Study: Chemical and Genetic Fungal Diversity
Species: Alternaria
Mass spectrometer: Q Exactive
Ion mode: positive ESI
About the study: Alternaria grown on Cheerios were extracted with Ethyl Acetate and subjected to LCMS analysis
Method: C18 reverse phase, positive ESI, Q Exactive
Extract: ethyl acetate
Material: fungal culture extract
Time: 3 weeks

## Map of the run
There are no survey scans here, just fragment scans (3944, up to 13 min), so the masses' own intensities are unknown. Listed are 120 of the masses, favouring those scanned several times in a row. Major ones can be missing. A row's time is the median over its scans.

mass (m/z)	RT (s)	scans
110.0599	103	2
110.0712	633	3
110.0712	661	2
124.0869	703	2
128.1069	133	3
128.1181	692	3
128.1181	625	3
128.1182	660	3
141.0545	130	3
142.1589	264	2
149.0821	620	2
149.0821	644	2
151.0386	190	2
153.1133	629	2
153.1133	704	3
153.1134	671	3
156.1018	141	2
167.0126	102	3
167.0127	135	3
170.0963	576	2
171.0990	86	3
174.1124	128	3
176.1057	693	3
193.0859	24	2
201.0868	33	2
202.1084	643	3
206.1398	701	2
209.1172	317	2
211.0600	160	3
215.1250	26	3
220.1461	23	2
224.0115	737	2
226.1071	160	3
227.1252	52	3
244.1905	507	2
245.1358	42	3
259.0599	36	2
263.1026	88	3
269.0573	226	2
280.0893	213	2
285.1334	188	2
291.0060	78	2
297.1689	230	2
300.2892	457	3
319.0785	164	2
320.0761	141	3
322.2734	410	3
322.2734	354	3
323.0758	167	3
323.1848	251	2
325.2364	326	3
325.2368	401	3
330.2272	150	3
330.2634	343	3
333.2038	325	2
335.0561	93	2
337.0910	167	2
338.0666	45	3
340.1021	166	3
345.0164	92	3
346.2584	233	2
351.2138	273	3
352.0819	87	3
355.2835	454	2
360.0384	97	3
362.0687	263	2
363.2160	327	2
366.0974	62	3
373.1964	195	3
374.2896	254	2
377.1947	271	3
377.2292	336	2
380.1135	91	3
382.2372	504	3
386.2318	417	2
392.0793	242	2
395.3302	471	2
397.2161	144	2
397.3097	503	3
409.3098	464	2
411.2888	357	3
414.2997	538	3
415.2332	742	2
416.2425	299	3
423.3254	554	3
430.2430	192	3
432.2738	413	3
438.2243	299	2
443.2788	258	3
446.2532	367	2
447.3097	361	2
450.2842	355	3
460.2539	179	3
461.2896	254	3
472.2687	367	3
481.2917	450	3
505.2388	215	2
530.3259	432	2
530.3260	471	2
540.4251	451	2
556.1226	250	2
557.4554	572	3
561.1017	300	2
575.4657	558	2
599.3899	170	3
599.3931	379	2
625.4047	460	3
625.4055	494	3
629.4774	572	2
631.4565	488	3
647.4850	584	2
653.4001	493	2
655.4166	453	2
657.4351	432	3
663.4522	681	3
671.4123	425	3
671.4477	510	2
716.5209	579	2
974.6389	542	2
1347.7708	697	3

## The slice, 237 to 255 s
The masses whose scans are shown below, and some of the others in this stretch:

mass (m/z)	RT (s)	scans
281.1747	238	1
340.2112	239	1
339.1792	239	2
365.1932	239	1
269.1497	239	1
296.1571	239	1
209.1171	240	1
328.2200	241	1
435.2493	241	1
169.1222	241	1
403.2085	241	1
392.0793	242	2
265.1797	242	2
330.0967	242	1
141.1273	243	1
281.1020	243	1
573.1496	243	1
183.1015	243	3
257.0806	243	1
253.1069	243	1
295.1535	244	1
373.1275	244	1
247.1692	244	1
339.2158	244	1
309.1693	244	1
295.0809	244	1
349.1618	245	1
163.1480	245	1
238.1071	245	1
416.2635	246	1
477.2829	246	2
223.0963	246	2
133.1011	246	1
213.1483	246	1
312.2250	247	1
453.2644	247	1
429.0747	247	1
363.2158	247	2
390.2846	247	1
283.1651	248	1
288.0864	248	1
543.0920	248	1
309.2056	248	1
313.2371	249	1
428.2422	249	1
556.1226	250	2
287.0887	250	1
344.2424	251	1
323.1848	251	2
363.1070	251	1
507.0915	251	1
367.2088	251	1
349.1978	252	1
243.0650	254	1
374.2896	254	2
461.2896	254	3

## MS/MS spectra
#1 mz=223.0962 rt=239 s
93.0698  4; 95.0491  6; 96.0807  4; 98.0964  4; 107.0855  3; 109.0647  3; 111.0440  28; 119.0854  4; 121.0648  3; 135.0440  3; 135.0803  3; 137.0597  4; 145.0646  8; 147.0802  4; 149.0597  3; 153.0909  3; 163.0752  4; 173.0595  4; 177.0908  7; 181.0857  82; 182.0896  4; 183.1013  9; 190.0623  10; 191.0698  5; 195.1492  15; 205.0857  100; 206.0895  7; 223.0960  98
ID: Likely formula C12H14O4 ([M+H]+, ion C12H15O4+). (p = 0.96).
Peak formulas, by exact mass: 223.0960: C12H15O4+ precursor; 205.0857: C12H13O3+; 191.0698: C11H11O3+; 190.0623: C11H10O3+•; 181.0857: C10H13O3+; 177.0908: C11H13O2+; 173.0595: C11H9O2+; 163.0752: C10H11O2+; 145.0646: C10H9O+; 137.0597: C8H9O2+; 111.0440: C6H7O2+; 95.0491: C6H7O+

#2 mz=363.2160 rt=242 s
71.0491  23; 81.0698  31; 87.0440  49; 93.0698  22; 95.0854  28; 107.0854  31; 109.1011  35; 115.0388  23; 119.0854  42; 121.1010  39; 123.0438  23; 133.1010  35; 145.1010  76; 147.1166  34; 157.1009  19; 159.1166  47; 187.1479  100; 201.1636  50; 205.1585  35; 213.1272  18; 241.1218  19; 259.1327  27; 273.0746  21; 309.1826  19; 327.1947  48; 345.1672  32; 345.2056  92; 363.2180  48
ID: Likely formula C21H30O5 ([M+H]+, ion C21H31O5+). (p = 0.88).
Peak formulas, by exact mass: 363.2180: C21H31O5+ precursor; 345.2056: C21H29O4+; 327.1947: C21H27O3+; 259.1327: C16H19O3+; 213.1272: C15H17O+; 205.1585: C14H21O+; 201.1636: C15H21+; 187.1479: C14H19+; 159.1166: C12H15+; 157.1009: C12H13+; 147.1166: C11H15+; 145.1010: C11H13+; 133.1010: C10H13+; 123.0438: C7H7O2+; 119.0854: C9H11+; 115.0388: C5H7O3+; 109.1011: C8H13+; 107.0854: C8H11+; 95.0854: C7H11+; 93.0698: C7H9+; 87.0440: C4H7O2+; 81.0698: C6H9+; 71.0491: C4H7O+

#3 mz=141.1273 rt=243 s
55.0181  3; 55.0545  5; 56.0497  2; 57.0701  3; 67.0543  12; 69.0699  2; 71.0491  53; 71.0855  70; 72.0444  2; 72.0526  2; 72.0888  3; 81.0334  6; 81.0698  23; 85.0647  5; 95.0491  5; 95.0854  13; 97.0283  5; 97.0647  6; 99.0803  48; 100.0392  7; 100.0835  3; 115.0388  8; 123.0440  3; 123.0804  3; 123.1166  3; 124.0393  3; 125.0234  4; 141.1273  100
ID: Ion formula C9H17O+; adduct and structure open. May be an in-source fragment. (p = 1.00).
Peak formulas, by exact mass: 141.1273: C9H17O+ precursor; 99.0803: C6H11O+; 97.0647: C6H9O+; 95.0854: C7H11+; 85.0647: C5H9O+; 81.0698: C6H9+; 71.0855: C5H11+; 71.0491: C4H7O+; 67.0543: C5H7+; 57.0701: C4H9+; 55.0545: C4H7+; 55.0181: C3H3O+

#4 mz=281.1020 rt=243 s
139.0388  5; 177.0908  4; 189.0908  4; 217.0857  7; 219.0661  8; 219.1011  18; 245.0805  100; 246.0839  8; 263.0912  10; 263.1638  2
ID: Likely formula C14H16O6 ([M+H]+, ion C14H17O6+). (p = 0.96).
Peak formulas, by exact mass: 263.0912: C14H15O5+; 245.0805: C14H13O4+; 219.1011: C13H15O3+; 217.0857: C13H13O3+; 139.0388: C7H7O3+

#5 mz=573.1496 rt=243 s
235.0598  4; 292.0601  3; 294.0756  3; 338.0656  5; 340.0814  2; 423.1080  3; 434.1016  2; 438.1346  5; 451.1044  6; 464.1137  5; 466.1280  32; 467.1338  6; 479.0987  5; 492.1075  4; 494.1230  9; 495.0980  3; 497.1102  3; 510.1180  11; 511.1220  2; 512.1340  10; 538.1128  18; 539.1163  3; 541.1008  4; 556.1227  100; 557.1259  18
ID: Likely formula C30H21NO10 ([M+NH4]+, ion C30H25N2O10+). (p = 0.95).
Peak formulas, by exact mass: 556.1227: C30H22NO10+; 538.1128: C30H20NO9+; 512.1340: C29H22NO8+; 510.1180: C29H20NO8+; 494.1230: C29H20NO7+; 492.1075: C29H18NO7+; 466.1280: C28H20NO6+; 464.1137: C28H18NO6+; 438.1346: C27H20NO5+; 338.0656: C18H12NO6+

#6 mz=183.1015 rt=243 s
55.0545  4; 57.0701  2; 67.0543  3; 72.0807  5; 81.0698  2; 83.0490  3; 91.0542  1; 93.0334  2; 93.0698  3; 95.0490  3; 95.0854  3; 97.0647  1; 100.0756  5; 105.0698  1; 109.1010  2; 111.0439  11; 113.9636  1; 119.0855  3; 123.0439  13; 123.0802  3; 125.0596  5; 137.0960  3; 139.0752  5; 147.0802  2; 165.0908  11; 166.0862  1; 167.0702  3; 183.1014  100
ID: Likely formula C10H14O3 ([M+H]+, ion C10H15O3+). (p = 0.86).
Peak formulas, by exact mass: 183.1014: C10H15O3+ precursor; 167.0702: C9H11O3+; 165.0908: C10H13O2+; 147.0802: C10H11O+; 139.0752: C8H11O2+; 137.0960: C9H13O+; 125.0596: C7H9O2+; 123.0802: C8H11O+; 123.0439: C7H7O2+; 119.0855: C9H11+; 111.0439: C6H7O2+; 109.1010: C8H13+; 105.0698: C8H9+; 97.0647: C6H9O+; 95.0854: C7H11+; 95.0490: C6H7O+; 93.0698: C7H9+; 93.0334: C6H5O+; 91.0542: C7H7+; 83.0490: C5H7O+; 81.0698: C6H9+; 67.0543: C5H7+; 57.0701: C4H9+; 55.0545: C4H7+

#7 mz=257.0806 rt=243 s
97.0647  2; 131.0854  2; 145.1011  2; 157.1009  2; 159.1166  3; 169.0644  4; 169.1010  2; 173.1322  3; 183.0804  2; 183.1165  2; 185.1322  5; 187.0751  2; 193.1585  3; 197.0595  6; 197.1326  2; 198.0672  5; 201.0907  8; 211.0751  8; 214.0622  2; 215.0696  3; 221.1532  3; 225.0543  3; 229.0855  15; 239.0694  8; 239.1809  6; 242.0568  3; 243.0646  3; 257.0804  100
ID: Ion formula C15H13O4+; adduct and structure open. (p = 1.00).
Peak formulas, by exact mass: 257.0804: C15H13O4+ precursor; 243.0646: C14H11O4+; 242.0568: C14H10O4+•; 239.0694: C15H11O3+; 229.0855: C14H13O3+; 225.0543: C14H9O3+; 215.0696: C13H11O3+; 214.0622: C13H10O3+•; 211.0751: C14H11O2+; 201.0907: C13H13O2+; 198.0672: C13H10O2+•; 197.0595: C13H9O2+; 187.0751: C12H11O2+; 183.0804: C13H11O+; 169.1010: C13H13+; 169.0644: C12H9O+; 157.1009: C12H13+

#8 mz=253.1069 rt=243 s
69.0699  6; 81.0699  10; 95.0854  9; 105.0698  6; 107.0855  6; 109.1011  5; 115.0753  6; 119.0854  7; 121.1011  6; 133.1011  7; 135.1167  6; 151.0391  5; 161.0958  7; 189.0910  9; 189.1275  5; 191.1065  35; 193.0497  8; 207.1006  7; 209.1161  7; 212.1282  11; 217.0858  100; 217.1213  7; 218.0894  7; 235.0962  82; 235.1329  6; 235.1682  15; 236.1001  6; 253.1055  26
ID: Likely formula C13H16O5 ([M+H]+, ion C13H17O5+). (p = 0.93).
Peak formulas, by exact mass: 253.1055: C13H17O5+ precursor; 235.0962: C13H15O4+; 217.0858: C13H13O3+; 209.1161: C12H17O3+; 207.1006: C12H15O3+; 193.0497: C10H9O4+; 191.1065: C12H15O2+; 189.0910: C12H13O2+; 161.0958: C11H13O+; 151.0391: C8H7O3+; 135.1167: C10H15+; 133.1011: C10H13+; 119.0854: C9H11+; 115.0753: C6H11O2+; 109.1011: C8H13+; 107.0855: C8H11+; 105.0698: C8H9+; 95.0854: C7H11+; 81.0699: C6H9+; 69.0699: C5H9+

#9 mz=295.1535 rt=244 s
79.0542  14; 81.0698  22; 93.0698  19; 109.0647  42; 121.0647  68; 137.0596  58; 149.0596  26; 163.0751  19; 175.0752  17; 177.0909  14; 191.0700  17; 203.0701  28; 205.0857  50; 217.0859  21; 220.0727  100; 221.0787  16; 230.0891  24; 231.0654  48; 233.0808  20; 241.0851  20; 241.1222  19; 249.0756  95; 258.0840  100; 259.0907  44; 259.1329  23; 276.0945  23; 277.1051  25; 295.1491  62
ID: Ion formula probably C16H23O5+. (p = 0.63).
Peak formulas, by exact mass: 259.1329: C16H19O3+; 241.1222: C16H17O2+; 233.0808: C13H13O4+; 220.0727: C12H12O4+•; 217.0859: C13H13O3+; 205.0857: C12H13O3+; 191.0700: C11H11O3+; 177.0909: C11H13O2+; 175.0752: C11H11O2+; 163.0751: C10H11O2+; 149.0596: C9H9O2+; 137.0596: C8H9O2+; 121.0647: C8H9O+; 109.0647: C7H9O+; 93.0698: C7H9+; 81.0698: C6H9+; 79.0542: C6H7+

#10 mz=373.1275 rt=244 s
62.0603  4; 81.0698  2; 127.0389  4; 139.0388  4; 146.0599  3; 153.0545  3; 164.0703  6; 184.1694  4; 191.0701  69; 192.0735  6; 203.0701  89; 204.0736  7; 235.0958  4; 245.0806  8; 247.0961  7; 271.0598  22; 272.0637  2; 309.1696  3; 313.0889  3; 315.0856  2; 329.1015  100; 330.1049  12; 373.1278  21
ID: Ion formula probably C20H21O7+. (p = 0.66).
Peak formulas, by exact mass: 373.1278: C20H21O7+ precursor; 329.1015: C18H17O6+; 271.0598: C15H11O5+; 247.0961: C14H15O4+; 245.0806: C14H13O4+; 235.0958: C13H15O4+; 203.0701: C12H11O3+; 191.0701: C11H11O3+; 127.0389: C6H7O3+

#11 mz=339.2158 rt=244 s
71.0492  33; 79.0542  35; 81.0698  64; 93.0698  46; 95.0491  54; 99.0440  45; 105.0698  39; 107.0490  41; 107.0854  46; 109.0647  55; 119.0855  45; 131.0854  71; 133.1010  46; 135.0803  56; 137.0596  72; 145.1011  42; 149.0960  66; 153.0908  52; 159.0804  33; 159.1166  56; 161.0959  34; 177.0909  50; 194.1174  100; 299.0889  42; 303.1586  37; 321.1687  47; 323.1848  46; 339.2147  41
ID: Ion formula probably C19H31O5+. A better scan would help confirm this. (p = 0.89).
Peak formulas, by exact mass: 339.2147: C19H31O5+ precursor; 323.1848: C18H27O5+; 177.0909: C11H13O2+; 161.0959: C11H13O+; 159.1166: C12H15+; 159.0804: C11H11O+; 153.0908: C9H13O2+; 149.0960: C10H13O+; 145.1011: C11H13+; 137.0596: C8H9O2+; 135.0803: C9H11O+; 133.1010: C10H13+; 131.0854: C10H11+; 119.0855: C9H11+; 109.0647: C7H9O+; 107.0854: C8H11+; 107.0490: C7H7O+; 105.0698: C8H9+; 99.0440: C5H7O2+; 95.0491: C6H7O+; 93.0698: C7H9+; 81.0698: C6H9+; 79.0542: C6H7+; 71.0492: C4H7O+

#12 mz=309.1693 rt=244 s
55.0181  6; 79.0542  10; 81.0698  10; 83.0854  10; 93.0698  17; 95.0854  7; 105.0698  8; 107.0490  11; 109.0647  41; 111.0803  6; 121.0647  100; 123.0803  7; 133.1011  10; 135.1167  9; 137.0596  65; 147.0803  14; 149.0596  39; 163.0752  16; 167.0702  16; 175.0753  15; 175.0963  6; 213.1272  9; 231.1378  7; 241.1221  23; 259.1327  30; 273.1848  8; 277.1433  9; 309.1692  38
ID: Ion formula C17H25O5+; adduct and structure open. (p = 0.99).
Peak formulas, by exact mass: 309.1692: C17H25O5+ precursor; 277.1433: C16H21O4+; 259.1327: C16H19O3+; 241.1221: C16H17O2+; 231.1378: C15H19O2+; 213.1272: C15H17O+; 175.0963: C8H15O4+; 175.0753: C11H11O2+; 167.0702: C9H11O3+; 163.0752: C10H11O2+; 149.0596: C9H9O2+; 147.0803: C10H11O+; 137.0596: C8H9O2+; 135.1167: C10H15+; 133.1011: C10H13+; 123.0803: C8H11O+; 121.0647: C8H9O+; 111.0803: C7H11O+; 109.0647: C7H9O+; 107.0490: C7H7O+; 105.0698: C8H9+; 95.0854: C7H11+; 93.0698: C7H9+; 83.0854: C6H11+; 81.0698: C6H9+; 79.0542: C6H7+; 55.0181: C3H3O+

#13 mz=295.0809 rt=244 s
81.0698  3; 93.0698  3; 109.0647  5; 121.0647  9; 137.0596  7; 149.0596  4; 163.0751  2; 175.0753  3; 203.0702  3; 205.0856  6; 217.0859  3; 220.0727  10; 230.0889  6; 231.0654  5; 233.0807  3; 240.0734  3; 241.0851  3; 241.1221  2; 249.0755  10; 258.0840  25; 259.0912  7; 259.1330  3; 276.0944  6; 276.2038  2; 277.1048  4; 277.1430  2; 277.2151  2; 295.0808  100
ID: Likely formula C14H14O7 ([M+H]+, ion C14H15O7+). A better scan would help confirm this. (p = 0.91).
Peak formulas, by exact mass: 295.0808: C14H15O7+ precursor; 249.0755: C13H13O5+; 233.0807: C13H13O4+; 231.0654: C13H11O4+; 220.0727: C12H12O4+•; 217.0859: C13H13O3+; 205.0856: C12H13O3+; 203.0702: C12H11O3+; 175.0753: C11H11O2+; 163.0751: C10H11O2+; 149.0596: C9H9O2+; 137.0596: C8H9O2+; 121.0647: C8H9O+; 109.0647: C7H9O+; 93.0698: C7H9+; 81.0698: C6H9+

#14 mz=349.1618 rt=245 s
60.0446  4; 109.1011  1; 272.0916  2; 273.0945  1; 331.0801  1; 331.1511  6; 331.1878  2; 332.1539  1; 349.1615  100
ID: Ion formula probably C17H26NaO6+.

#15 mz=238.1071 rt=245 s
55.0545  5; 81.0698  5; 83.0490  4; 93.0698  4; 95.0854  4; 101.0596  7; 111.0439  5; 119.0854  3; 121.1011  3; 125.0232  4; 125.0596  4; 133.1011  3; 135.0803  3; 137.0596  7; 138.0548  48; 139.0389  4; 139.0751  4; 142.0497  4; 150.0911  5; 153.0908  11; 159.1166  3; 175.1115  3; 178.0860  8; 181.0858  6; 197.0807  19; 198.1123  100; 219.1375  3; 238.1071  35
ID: Ion formula C12H16NO4+; adduct and structure open. (p = 0.98).
Peak formulas, by exact mass: 238.1071: C12H16NO4+ precursor; 197.0807: C10H13O4+; 181.0858: C10H13O3+; 178.0860: C10H12NO2+; 153.0908: C9H13O2+; 150.0911: C9H12NO+; 142.0497: C6H8NO3+; 138.0548: C7H8NO2+; 137.0596: C8H9O2+; 125.0596: C7H9O2+; 125.0232: C6H5O3+; 111.0439: C6H7O2+; 101.0596: C5H9O2+; 81.0698: C6H9+; 55.0545: C4H7+

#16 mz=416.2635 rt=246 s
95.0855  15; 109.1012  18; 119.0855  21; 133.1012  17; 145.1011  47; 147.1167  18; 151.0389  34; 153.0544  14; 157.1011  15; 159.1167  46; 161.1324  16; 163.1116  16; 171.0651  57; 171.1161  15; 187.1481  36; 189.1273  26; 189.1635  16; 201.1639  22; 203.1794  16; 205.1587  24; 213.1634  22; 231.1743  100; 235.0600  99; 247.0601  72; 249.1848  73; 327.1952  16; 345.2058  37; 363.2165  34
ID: Likely formula C21H34O7 ([M+NH4]+, ion C21H38NO7+). (p = 0.87).
Peak formulas, by exact mass: 363.2165: C21H31O5+; 345.2058: C21H29O4+; 327.1952: C21H27O3+; 249.1848: C16H25O2+; 213.1634: C16H21+; 205.1587: C14H21O+; 203.1794: C15H23+; 201.1639: C15H21+; 189.1635: C14H21+; 189.1273: C13H17O+; 187.1481: C14H19+; 171.1161: C13H15+; 171.0651: C8H11O4+; 163.1116: C11H15O+; 161.1324: C12H17+; 159.1167: C12H15+; 157.1011: C12H13+; 153.0544: C8H9O3+; 151.0389: C8H7O3+; 147.1167: C11H15+; 145.1011: C11H13+; 133.1012: C10H13+; 119.0855: C9H11+; 109.1012: C8H13+; 95.0855: C7H11+

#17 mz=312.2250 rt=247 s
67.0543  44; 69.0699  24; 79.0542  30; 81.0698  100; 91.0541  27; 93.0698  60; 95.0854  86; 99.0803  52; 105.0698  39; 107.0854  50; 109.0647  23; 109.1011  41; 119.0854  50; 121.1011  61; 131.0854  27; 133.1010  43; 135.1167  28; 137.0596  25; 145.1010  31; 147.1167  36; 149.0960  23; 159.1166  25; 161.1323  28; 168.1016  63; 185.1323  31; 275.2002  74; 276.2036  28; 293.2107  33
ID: Ion formula probably C18H31O4+. What was isolated is the M+1 isotope of that ion. (p = 0.89)

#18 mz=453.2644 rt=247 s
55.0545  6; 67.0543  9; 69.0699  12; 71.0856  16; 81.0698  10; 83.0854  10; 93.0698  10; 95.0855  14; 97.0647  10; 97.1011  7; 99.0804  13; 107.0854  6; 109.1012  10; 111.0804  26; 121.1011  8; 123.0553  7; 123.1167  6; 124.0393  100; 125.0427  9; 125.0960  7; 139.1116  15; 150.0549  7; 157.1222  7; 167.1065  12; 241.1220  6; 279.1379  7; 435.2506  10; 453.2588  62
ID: Low-mass fragments fit 157.1222 C9H17O2+, 139.1116 C9H15O+, 125.0960 C8H13O+, 124.0393 C6H6NO2+, 123.1167 C9H15+, 123.0553 C6H7N2O+, 111.0804 C7H11O+, 109.1012 C8H13+, 107.0854 C8H11+, 99.0804 C6H11O+, 97.1011 C7H13+, 97.0647 C6H9O+, 95.0855 C7H11+, 93.0698 C7H9+, 83.0854 C6H11+, 81.0698 C6H9+, 71.0856 C5H11+, 69.0699 C5H9+, 67.0543 C5H7+, 55.0545 C4H7+. No confident formula. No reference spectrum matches.

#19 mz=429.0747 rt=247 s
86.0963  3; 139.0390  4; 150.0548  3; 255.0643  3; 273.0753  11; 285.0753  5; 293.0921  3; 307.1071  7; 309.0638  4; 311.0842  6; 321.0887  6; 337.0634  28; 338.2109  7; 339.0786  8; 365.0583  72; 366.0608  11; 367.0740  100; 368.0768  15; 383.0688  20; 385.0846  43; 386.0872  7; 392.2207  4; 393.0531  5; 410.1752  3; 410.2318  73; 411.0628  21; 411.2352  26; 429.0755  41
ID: Likely formula C20H16N2O7S ([M+H]+, ion C20H17N2O7S+). (p = 0.75).
Peak formulas, by exact mass: 429.0755: C20H17N2O7S+ precursor; 411.0628: C20H15N2O6S+; 393.0531: C20H13N2O5S+; 385.0846: C19H17N2O5S+; 383.0688: C19H15N2O5S+; 367.0740: C19H15N2O4S+; 365.0583: C19H13N2O4S+; 339.0786: C18H15N2O3S+; 337.0634: C18H13N2O3S+; 311.0842: C17H15N2O2S+; 307.1071: C18H15N2O3+; 285.0753: C16H13O5+; 273.0753: C15H13O5+

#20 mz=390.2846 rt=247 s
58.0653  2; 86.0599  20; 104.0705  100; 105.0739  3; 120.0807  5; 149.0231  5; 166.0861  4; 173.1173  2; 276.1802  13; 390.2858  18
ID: Ion formula probably C20H40NO6+. Another ion of the same compound would help confirm this. (p = 0.81).
Peak formulas, by exact mass: 390.2858: C20H40NO6+ precursor; 276.1802: C13H26NO5+; 166.0861: C9H12NO2+; 149.0231: C8H5O3+; 120.0807: C8H10N+; 104.0705: C4H10NO2+; 86.0599: C4H8NO+

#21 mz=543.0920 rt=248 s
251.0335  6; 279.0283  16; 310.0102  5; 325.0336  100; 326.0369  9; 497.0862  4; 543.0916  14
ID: Tentative formulas, best first: C29H19O11+, score 0.88. If right, neutral C29H18O11, [M+H]+. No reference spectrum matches.

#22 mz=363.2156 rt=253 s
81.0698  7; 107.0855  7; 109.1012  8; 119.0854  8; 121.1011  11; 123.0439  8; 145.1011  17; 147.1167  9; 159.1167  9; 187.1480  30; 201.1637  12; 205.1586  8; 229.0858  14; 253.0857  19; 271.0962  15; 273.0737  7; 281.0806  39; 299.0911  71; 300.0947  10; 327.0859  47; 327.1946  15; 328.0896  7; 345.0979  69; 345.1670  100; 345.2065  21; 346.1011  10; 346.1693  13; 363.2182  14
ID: Comes out with scan 16, and together they fit one molecule, C21H34O7, as [M+NH4]+ there and [M+H-2H2O]+ here. That would make the ion C21H31O5+.

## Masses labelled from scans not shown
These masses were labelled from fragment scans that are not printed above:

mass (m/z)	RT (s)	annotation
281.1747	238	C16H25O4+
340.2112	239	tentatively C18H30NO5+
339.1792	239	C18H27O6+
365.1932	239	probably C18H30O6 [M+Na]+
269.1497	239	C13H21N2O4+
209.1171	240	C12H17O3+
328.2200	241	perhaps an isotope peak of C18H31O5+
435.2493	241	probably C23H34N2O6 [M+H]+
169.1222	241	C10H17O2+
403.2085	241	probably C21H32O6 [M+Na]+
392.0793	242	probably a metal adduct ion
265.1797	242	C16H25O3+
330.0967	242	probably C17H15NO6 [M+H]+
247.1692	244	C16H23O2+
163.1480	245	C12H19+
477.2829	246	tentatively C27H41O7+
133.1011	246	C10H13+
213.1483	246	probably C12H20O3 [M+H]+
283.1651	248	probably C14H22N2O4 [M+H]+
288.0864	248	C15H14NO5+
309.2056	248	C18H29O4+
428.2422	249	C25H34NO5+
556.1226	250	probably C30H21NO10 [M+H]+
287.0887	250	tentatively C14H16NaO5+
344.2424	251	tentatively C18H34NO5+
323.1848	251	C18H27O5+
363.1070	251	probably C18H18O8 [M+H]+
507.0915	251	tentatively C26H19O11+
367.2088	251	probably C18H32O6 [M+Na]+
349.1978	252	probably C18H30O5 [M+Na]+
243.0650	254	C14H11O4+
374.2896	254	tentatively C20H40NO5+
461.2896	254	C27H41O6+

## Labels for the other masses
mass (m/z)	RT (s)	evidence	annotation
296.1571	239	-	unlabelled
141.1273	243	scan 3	C9H17O+
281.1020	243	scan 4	probably C14H16O6 [M+H]+
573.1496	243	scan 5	probably C30H21NO10 [M+NH4]+
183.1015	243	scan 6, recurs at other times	probably C10H14O3 [M+H]+ (perhaps background, or a peak's tail)
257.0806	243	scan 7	C15H13O4+
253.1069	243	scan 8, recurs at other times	probably C13H16O5 [M+H]+ (perhaps background, or a peak's tail)
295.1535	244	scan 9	tentatively C16H23O5+
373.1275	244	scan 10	tentatively C20H21O7+
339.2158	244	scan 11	tentatively C19H31O5+
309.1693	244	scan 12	C17H25O5+
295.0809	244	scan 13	probably C14H14O7 [M+H]+
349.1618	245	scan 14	tentatively C17H26NaO6+
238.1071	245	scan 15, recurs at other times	C12H16NO4+ (perhaps background, or a peak's tail)
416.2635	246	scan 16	probably C21H34O7 [M+NH4]+
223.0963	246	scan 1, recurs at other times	probably C12H14O4 [M+H]+ (perhaps background, or a peak's tail)
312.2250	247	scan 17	perhaps an isotope peak of C18H31O4+
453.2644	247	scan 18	unlabelled
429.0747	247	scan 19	probably C20H16N2O7S [M+H]+
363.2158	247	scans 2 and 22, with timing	probably [M+H-2H2O]+ of the molecule that gives 416.2635 (C21H34O7)
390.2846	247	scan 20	tentatively C20H40NO6+
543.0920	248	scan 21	unlabelled
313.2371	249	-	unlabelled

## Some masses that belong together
- At 246 s, 2 masses probably come from one molecule, C21H34O7: 416.2635 [M+NH4]+ and 363.2158 [M+H-2H2O]+.